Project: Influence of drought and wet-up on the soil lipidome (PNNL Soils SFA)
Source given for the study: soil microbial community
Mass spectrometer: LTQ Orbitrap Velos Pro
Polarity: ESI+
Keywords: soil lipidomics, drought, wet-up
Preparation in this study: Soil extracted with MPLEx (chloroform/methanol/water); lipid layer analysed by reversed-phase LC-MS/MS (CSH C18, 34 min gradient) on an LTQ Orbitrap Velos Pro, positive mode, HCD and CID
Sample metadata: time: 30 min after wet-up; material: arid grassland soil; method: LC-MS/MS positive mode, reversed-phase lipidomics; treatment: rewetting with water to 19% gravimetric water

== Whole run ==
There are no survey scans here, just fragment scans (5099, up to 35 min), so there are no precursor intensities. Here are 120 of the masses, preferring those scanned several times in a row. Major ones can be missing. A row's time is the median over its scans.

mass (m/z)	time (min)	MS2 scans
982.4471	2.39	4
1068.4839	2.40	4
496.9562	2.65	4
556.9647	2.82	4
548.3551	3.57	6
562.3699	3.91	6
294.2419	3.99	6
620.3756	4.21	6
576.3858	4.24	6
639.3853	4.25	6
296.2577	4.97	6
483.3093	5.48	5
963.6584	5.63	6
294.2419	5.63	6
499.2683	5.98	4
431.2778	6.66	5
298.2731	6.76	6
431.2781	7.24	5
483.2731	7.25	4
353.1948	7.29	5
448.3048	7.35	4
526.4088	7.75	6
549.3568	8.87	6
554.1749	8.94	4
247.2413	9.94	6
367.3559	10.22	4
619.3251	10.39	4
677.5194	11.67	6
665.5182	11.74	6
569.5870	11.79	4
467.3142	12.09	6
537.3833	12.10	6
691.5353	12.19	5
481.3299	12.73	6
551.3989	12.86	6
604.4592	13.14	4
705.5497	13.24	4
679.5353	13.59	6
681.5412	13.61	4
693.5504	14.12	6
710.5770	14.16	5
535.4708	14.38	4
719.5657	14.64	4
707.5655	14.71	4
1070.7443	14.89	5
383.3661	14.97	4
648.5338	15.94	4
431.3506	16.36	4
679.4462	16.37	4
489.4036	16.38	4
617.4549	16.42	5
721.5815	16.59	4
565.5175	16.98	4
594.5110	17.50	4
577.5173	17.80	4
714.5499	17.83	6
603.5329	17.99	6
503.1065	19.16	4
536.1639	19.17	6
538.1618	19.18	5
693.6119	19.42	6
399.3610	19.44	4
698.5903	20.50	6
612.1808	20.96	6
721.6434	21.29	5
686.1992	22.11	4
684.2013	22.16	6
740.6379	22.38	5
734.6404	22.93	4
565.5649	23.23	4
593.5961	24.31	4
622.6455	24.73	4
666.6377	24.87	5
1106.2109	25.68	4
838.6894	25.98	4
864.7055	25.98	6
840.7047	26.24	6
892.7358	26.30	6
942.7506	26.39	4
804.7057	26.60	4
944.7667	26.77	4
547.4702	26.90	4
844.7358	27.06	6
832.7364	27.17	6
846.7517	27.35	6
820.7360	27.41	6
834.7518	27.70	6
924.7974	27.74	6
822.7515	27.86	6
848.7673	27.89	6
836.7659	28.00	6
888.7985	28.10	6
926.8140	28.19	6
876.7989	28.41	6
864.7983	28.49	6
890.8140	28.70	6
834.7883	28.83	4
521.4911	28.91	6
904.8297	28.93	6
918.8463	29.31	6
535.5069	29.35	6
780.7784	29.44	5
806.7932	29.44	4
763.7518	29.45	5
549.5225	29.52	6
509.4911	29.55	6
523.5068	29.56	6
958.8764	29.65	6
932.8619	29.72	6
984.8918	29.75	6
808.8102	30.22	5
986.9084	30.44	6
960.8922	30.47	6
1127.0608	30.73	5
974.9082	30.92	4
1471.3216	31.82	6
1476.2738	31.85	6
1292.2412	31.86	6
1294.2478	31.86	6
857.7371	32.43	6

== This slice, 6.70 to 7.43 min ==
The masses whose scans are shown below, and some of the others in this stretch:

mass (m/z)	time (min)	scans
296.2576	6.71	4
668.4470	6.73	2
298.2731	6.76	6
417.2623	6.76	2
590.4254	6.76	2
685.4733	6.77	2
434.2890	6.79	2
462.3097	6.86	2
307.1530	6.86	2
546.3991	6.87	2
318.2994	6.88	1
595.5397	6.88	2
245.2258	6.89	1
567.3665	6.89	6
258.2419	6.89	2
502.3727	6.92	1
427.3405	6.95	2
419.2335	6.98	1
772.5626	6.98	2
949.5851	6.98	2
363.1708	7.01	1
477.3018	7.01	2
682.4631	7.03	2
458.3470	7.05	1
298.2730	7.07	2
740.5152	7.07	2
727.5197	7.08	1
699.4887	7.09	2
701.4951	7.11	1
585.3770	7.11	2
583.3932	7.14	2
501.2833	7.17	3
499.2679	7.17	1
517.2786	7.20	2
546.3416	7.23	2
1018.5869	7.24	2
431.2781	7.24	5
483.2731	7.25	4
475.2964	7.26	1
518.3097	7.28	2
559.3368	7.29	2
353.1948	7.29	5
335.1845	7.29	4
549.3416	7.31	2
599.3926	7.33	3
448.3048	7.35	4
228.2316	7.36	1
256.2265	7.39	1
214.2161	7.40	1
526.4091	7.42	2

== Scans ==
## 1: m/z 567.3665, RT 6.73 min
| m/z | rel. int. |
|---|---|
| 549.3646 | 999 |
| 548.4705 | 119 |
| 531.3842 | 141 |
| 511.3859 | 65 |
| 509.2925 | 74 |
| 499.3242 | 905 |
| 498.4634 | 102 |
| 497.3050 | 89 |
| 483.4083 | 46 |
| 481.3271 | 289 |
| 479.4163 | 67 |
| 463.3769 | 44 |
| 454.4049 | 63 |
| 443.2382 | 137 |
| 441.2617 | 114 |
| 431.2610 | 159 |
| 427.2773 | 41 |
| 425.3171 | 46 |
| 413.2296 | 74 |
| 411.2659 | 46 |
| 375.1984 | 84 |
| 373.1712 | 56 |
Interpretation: Composition C35H51O6+; not identified further. A better scan would help confirm this. Much of the strong signal is not assigned to this ion.

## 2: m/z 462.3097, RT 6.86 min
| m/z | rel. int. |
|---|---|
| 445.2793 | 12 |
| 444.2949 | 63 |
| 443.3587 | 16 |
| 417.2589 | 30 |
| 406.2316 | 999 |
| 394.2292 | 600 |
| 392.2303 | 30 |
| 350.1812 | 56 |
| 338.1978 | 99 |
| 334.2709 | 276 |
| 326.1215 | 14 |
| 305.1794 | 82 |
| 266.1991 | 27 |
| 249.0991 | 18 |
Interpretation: Composition C29H40N3O2+; not identified further. A better scan would help confirm this. Much of the strong signal is not assigned to this ion.

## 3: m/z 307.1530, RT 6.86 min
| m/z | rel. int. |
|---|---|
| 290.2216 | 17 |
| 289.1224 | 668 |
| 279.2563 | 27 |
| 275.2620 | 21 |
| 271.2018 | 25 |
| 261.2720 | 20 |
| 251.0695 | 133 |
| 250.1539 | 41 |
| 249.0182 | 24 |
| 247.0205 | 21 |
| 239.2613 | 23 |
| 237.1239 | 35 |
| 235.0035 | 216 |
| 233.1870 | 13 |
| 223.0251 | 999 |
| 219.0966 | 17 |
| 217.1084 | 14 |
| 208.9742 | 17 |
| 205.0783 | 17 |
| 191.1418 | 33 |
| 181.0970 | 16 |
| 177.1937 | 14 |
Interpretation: Composition C17H23O5+; not identified further. A better scan would help confirm this. Much of the strong signal is not assigned to this ion.

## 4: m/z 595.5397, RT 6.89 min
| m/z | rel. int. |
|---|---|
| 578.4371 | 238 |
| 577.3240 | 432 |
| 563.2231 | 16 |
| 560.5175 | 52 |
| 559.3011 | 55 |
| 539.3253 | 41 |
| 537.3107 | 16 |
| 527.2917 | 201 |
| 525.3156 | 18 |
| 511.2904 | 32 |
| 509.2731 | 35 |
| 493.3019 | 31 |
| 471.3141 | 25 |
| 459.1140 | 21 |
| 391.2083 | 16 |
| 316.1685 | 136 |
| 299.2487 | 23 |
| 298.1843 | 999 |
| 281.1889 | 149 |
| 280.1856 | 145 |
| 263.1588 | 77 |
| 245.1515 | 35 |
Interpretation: Composition C36H71N2O4+; not identified further. A better scan would help confirm this. Much of the strong signal is not assigned to this ion.

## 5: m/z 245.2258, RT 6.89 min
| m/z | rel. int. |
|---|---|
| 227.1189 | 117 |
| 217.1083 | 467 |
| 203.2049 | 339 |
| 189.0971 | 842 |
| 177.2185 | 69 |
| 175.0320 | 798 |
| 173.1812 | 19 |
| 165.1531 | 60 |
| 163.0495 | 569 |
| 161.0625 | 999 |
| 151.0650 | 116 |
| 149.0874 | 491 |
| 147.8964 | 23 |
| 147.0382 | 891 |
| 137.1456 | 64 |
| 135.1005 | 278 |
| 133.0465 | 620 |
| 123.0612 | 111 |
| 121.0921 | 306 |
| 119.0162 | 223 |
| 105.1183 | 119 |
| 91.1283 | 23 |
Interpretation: Ion formula probably C18H29+. Another ion of the same compound would help confirm this. Much of the strong signal is not assigned to this ion.

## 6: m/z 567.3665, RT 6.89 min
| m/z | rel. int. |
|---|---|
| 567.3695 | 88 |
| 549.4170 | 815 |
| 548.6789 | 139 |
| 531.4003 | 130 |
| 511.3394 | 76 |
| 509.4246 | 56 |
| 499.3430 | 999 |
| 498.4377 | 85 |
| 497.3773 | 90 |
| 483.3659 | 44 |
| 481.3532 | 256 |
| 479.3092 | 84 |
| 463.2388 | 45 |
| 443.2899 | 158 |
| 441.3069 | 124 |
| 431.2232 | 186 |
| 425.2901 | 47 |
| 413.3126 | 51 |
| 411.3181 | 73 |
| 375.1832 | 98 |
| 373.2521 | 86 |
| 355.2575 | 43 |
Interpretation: Composition C35H51O6+; not identified further. A better scan would help confirm this. Much of the strong signal is not assigned to this ion.

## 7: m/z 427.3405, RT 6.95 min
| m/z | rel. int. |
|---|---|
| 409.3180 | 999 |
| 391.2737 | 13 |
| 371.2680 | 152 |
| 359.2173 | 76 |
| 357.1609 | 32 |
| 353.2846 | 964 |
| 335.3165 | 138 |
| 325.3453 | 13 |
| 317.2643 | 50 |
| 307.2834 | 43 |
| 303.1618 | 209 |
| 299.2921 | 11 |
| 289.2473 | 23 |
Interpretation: Ion formula probably C25H47O5+. A better scan would help confirm this. Much of the strong signal is not assigned to this ion.

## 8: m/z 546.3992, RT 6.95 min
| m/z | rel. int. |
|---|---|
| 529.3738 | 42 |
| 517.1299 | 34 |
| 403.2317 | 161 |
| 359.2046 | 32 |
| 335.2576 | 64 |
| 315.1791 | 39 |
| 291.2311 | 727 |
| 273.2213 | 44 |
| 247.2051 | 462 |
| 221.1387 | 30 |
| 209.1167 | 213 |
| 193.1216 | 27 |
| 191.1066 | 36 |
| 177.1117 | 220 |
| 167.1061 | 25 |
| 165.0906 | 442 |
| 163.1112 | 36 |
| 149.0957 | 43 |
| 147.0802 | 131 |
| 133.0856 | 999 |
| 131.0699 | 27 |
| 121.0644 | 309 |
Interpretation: [M+NH4]+ of C29H52O8; a weak lead is CCCCCCCCCc1ccc(OCCOCCOCCOCCOCCOCCOCCO)cc1 or something close to it. (p = 0.51).
Ranked candidates for C29H52O8 [M+NH4]+: CCCCCCCCCc1ccc(OCCOCCOCCOCCOCCOCCOCCO)cc1: 0.21; CCCCCCC(C)(C)c1ccc(OCCOCCOCCOCCOCCOCCOCCO)cc1: 0.17; something else: 0.62

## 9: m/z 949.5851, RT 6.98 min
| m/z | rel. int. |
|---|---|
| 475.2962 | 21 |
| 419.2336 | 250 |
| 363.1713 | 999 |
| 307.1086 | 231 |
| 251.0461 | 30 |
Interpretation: Ion formula probably C56H87O8P2+. (p = 0.68)

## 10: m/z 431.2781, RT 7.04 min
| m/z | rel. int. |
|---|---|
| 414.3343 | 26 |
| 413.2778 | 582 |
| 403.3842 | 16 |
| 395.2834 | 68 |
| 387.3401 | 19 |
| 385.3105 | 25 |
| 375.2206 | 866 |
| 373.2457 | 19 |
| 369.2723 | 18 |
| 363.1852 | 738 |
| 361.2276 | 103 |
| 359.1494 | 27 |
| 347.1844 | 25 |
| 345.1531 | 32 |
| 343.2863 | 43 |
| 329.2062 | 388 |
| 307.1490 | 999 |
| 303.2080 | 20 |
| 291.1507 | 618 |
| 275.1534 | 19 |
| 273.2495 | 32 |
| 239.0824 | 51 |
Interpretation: Composition C26H39O5+; not identified further. A better scan would help confirm this. Much of the strong signal is not assigned to this ion.

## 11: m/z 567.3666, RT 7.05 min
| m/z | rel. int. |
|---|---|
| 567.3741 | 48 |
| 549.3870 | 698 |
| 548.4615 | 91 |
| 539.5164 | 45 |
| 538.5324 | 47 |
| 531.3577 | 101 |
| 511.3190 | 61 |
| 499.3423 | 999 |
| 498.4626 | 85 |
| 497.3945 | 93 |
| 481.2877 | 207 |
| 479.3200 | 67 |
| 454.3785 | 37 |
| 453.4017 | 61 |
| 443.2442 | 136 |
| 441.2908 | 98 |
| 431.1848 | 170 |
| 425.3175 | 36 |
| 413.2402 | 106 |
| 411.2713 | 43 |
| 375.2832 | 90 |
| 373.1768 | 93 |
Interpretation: Composition C35H51O6+; not identified further. A better scan would help confirm this. Much of the strong signal is not assigned to this ion.

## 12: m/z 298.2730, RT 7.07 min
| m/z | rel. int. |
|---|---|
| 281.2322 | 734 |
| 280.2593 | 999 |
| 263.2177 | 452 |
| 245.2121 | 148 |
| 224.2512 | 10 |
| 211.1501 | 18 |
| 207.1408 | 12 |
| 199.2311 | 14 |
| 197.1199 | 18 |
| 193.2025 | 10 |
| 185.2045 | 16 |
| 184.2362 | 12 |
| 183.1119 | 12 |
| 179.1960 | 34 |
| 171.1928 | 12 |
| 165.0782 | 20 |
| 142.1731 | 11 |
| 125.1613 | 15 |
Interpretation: Ion formula probably C18H36NO2+. A better scan would help confirm this.

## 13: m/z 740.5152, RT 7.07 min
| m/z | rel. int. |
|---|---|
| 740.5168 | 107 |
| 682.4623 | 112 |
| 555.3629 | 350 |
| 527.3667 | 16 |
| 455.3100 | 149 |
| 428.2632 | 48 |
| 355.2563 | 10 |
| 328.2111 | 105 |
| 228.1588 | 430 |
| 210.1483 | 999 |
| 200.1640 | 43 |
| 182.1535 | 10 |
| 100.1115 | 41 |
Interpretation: Ion formula probably C38H70N5O9+. Another ion of the same compound would help confirm this. (p = 0.85)

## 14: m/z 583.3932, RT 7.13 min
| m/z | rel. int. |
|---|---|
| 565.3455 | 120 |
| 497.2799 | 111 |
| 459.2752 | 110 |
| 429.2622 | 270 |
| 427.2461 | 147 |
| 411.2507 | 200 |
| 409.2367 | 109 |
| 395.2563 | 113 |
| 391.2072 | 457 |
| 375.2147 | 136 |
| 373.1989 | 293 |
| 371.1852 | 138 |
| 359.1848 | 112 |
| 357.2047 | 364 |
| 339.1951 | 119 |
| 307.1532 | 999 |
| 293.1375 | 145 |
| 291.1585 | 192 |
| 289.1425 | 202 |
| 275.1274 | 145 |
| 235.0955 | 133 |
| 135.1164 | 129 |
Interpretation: Low-mass fragments fit 135.1164 C10H15+.

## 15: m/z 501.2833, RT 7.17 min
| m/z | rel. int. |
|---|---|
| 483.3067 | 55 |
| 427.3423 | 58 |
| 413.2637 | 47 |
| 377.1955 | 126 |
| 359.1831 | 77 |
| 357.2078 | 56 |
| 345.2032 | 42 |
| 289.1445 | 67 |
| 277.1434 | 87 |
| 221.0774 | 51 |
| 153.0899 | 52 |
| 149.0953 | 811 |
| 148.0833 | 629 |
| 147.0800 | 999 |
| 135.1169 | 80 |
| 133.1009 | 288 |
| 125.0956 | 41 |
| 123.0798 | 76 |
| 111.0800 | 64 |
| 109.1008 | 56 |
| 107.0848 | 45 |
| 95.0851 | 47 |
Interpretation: Assigned product ions: 377.1955 C21H29O6+, 149.0953 C10H13O+, 147.0800 C10H11O+, 133.1009 C10H13+. C29H41O7+; most likely C29H40O7 as [M+H]+. No structure assigned. (p = 0.74)

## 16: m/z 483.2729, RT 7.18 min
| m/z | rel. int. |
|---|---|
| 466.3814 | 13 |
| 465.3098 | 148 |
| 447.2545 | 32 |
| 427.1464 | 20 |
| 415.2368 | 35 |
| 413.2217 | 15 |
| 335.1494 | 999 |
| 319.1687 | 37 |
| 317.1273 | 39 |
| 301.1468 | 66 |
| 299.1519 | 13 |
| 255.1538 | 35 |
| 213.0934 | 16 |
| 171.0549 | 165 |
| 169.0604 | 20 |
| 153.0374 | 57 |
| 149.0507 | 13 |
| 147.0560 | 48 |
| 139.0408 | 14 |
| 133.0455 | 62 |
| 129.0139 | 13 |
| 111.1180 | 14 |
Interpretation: Ion formula probably C29H39O6+. Another ion of the same compound would help confirm this. (p = 0.73)

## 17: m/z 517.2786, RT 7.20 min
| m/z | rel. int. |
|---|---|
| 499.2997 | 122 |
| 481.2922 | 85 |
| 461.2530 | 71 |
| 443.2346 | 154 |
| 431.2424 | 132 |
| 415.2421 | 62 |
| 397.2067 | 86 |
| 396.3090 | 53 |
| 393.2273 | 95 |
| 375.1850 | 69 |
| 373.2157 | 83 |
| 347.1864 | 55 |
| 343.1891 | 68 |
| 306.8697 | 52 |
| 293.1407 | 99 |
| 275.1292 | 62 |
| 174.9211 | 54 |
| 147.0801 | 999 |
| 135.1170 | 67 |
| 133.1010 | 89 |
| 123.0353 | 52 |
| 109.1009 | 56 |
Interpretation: Low-mass fragments fit 135.1170 C10H15+, 133.1010 C10H13+, 109.1009 C8H13+.

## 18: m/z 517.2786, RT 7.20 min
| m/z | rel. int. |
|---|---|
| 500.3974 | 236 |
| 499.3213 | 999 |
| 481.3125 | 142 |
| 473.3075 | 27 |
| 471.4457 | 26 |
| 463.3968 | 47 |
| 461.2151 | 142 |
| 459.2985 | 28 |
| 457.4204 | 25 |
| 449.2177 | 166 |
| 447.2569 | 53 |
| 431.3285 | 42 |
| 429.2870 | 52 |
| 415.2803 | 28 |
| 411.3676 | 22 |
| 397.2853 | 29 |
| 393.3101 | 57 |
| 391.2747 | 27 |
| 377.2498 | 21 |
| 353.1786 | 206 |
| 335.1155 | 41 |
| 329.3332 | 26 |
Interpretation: Precursor loses C4H8 to 461.2151, C5H8 to 449.2177.

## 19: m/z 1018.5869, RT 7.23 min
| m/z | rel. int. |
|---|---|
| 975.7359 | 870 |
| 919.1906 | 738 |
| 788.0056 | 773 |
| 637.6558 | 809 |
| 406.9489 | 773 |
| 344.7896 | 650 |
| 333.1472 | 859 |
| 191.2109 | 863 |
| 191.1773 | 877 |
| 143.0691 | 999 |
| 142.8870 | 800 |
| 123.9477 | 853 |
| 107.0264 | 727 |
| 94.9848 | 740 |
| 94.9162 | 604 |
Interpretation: Ion formula probably C58H84NO14+. Another ion of the same compound would help confirm this.

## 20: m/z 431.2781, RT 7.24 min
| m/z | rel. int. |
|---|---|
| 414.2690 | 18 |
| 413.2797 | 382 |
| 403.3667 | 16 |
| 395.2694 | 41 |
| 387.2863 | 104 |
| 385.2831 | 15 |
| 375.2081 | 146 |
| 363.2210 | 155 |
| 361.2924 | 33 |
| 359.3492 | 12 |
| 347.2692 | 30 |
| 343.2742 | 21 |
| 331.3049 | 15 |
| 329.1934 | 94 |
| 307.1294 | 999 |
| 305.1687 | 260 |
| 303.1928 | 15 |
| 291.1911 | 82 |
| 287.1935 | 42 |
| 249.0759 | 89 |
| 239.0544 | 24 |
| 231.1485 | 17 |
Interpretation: Composition C26H39O5+; not identified further. A better scan would help confirm this. Much of the strong signal is not assigned to this ion.

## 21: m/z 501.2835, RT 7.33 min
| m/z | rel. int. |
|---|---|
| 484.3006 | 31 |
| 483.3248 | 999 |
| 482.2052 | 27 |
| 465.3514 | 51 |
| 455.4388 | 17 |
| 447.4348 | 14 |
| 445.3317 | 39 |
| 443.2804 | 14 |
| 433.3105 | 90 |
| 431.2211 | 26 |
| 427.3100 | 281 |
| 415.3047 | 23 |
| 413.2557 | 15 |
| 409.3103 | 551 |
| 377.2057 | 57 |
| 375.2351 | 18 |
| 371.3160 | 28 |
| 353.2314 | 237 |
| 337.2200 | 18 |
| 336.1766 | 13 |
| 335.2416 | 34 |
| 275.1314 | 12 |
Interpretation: Ion formula probably C29H41O7+. A better scan would help confirm this. Much of the strong signal is not assigned to this ion.

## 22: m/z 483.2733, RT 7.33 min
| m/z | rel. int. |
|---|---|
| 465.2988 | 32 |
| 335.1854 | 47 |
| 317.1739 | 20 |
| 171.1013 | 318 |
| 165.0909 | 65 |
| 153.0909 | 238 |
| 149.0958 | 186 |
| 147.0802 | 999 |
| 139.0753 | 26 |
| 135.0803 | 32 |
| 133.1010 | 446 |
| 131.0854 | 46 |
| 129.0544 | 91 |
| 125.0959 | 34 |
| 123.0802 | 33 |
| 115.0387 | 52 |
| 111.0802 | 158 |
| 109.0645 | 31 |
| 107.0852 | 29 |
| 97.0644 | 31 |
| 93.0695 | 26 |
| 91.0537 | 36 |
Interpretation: Ion formula probably C29H39O6+. (p = 0.56).
Ranked candidates for C29H38O6 [M+H]+: C=CCC1OC(c2ccc(CCC)cc2)OC2C(C(O)CO)OC(c3ccc(CCC)cc3)OC12: 0.11; something else: 0.89

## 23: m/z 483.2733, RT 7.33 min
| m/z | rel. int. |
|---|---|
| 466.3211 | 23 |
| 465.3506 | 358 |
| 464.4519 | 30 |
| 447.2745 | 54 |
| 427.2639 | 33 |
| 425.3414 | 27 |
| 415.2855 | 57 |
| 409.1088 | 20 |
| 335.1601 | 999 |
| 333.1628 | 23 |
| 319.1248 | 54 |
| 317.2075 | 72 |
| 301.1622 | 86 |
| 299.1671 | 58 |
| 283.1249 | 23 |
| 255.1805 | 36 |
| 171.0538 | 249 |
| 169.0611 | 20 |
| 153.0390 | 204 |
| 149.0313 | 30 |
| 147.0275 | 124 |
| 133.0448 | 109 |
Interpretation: Ion formula probably C29H39O6+. Another ion of the same compound would help confirm this. Much of the strong signal is not assigned to this ion.

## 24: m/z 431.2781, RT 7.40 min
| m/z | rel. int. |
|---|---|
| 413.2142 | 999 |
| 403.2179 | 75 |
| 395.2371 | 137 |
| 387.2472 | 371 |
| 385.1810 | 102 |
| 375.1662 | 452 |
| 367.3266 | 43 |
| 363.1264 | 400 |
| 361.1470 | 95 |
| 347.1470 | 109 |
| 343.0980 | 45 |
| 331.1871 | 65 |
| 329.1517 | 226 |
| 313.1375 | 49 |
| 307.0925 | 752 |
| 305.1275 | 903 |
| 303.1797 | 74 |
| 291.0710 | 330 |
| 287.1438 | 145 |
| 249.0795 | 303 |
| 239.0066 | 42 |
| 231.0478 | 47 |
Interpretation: Composition C26H39O5+; not identified further. A better scan would help confirm this. Much of the strong signal is not assigned to this ion.

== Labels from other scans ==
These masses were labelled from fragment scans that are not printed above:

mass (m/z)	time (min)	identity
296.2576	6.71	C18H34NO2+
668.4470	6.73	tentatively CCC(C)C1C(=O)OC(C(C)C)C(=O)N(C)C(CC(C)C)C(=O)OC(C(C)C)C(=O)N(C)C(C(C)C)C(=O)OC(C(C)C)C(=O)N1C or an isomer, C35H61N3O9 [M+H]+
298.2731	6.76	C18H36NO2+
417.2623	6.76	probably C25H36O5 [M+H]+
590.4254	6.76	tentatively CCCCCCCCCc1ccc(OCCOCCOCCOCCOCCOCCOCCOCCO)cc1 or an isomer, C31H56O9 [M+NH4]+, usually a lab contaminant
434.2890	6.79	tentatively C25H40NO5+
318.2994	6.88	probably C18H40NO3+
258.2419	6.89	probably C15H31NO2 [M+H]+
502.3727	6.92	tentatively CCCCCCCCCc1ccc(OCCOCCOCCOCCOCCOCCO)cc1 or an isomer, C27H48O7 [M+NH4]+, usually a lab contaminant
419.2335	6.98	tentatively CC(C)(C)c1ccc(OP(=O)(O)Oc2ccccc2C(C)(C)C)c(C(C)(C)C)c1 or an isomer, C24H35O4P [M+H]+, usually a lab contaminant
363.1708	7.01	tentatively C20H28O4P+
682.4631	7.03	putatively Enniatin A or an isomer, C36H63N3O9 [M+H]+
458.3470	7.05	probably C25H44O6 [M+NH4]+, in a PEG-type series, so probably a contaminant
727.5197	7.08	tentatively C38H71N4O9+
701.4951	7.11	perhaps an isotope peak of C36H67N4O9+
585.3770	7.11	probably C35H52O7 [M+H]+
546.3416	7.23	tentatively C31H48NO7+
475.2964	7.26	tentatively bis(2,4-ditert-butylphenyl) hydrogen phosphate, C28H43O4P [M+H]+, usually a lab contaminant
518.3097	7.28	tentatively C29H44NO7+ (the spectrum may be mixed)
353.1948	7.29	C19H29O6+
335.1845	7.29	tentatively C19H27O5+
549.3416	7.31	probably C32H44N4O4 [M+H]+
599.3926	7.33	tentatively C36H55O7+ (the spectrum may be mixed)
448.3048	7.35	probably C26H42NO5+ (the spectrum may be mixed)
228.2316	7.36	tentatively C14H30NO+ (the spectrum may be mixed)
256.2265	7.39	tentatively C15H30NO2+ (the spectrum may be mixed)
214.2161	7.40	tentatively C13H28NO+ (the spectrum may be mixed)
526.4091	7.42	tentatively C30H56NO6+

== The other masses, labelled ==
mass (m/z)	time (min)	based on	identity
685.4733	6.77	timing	probably [M+NH4]+ of the molecule that gives 668.4470 (C35H61N3O9)
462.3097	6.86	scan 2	probably C29H40N3O2+ (the spectrum may be mixed)
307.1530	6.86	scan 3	probably C17H23O5+ (the spectrum may be mixed)
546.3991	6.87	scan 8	tentatively CCCCCCCCCc1ccc(OCCOCCOCCOCCOCCOCCOCCO)cc1 or an isomer, C29H52O8 [M+NH4]+, usually a lab contaminant
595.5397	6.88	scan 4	probably C36H71N2O4+ (the spectrum may be mixed)
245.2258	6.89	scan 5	tentatively C18H29+ (the spectrum may be mixed)
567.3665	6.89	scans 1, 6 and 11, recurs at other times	probably C35H51O6+ (the spectrum may be mixed) (perhaps background, or a peak's tail)
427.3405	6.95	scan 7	tentatively C25H47O5+ (the spectrum may be mixed)
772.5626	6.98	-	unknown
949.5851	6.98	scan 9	tentatively C56H87O8P2+
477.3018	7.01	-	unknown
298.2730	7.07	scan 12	tentatively C18H36NO2+
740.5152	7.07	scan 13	tentatively C38H70N5O9+
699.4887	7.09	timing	probably [M+NH4]+ of the molecule that gives 682.4631 (putatively Enniatin A or an isomer)
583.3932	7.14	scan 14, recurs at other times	unknown (perhaps background, or a peak's tail)
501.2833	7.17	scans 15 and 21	probably C29H40O7 [M+H]+
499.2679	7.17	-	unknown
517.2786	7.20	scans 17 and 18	unknown
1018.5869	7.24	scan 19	tentatively C58H84NO14+
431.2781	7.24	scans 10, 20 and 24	probably C26H39O5+ (the spectrum may be mixed)
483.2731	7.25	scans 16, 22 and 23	tentatively C29H39O6+
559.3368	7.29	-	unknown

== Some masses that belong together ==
- At 6.73 min, 2 masses probably come from one molecule, tentatively CCC(C)C1C(=O)OC(C(C)C)C(=O)N(C)C(CC(C)C)C(=O)OC(C(C)C)C(=O)N(C)C(C(C)C)C(=O)OC(C(C)C)C(=O)N1C or an isomer (C35H61N3O9): 668.4470 [M+H]+ and 685.4733 [M+NH4]+.
- At 7.03 min, 2 masses probably come from one molecule, putatively Enniatin A or an isomer (C36H63N3O9): 682.4631 [M+H]+ and 699.4887 [M+NH4]+.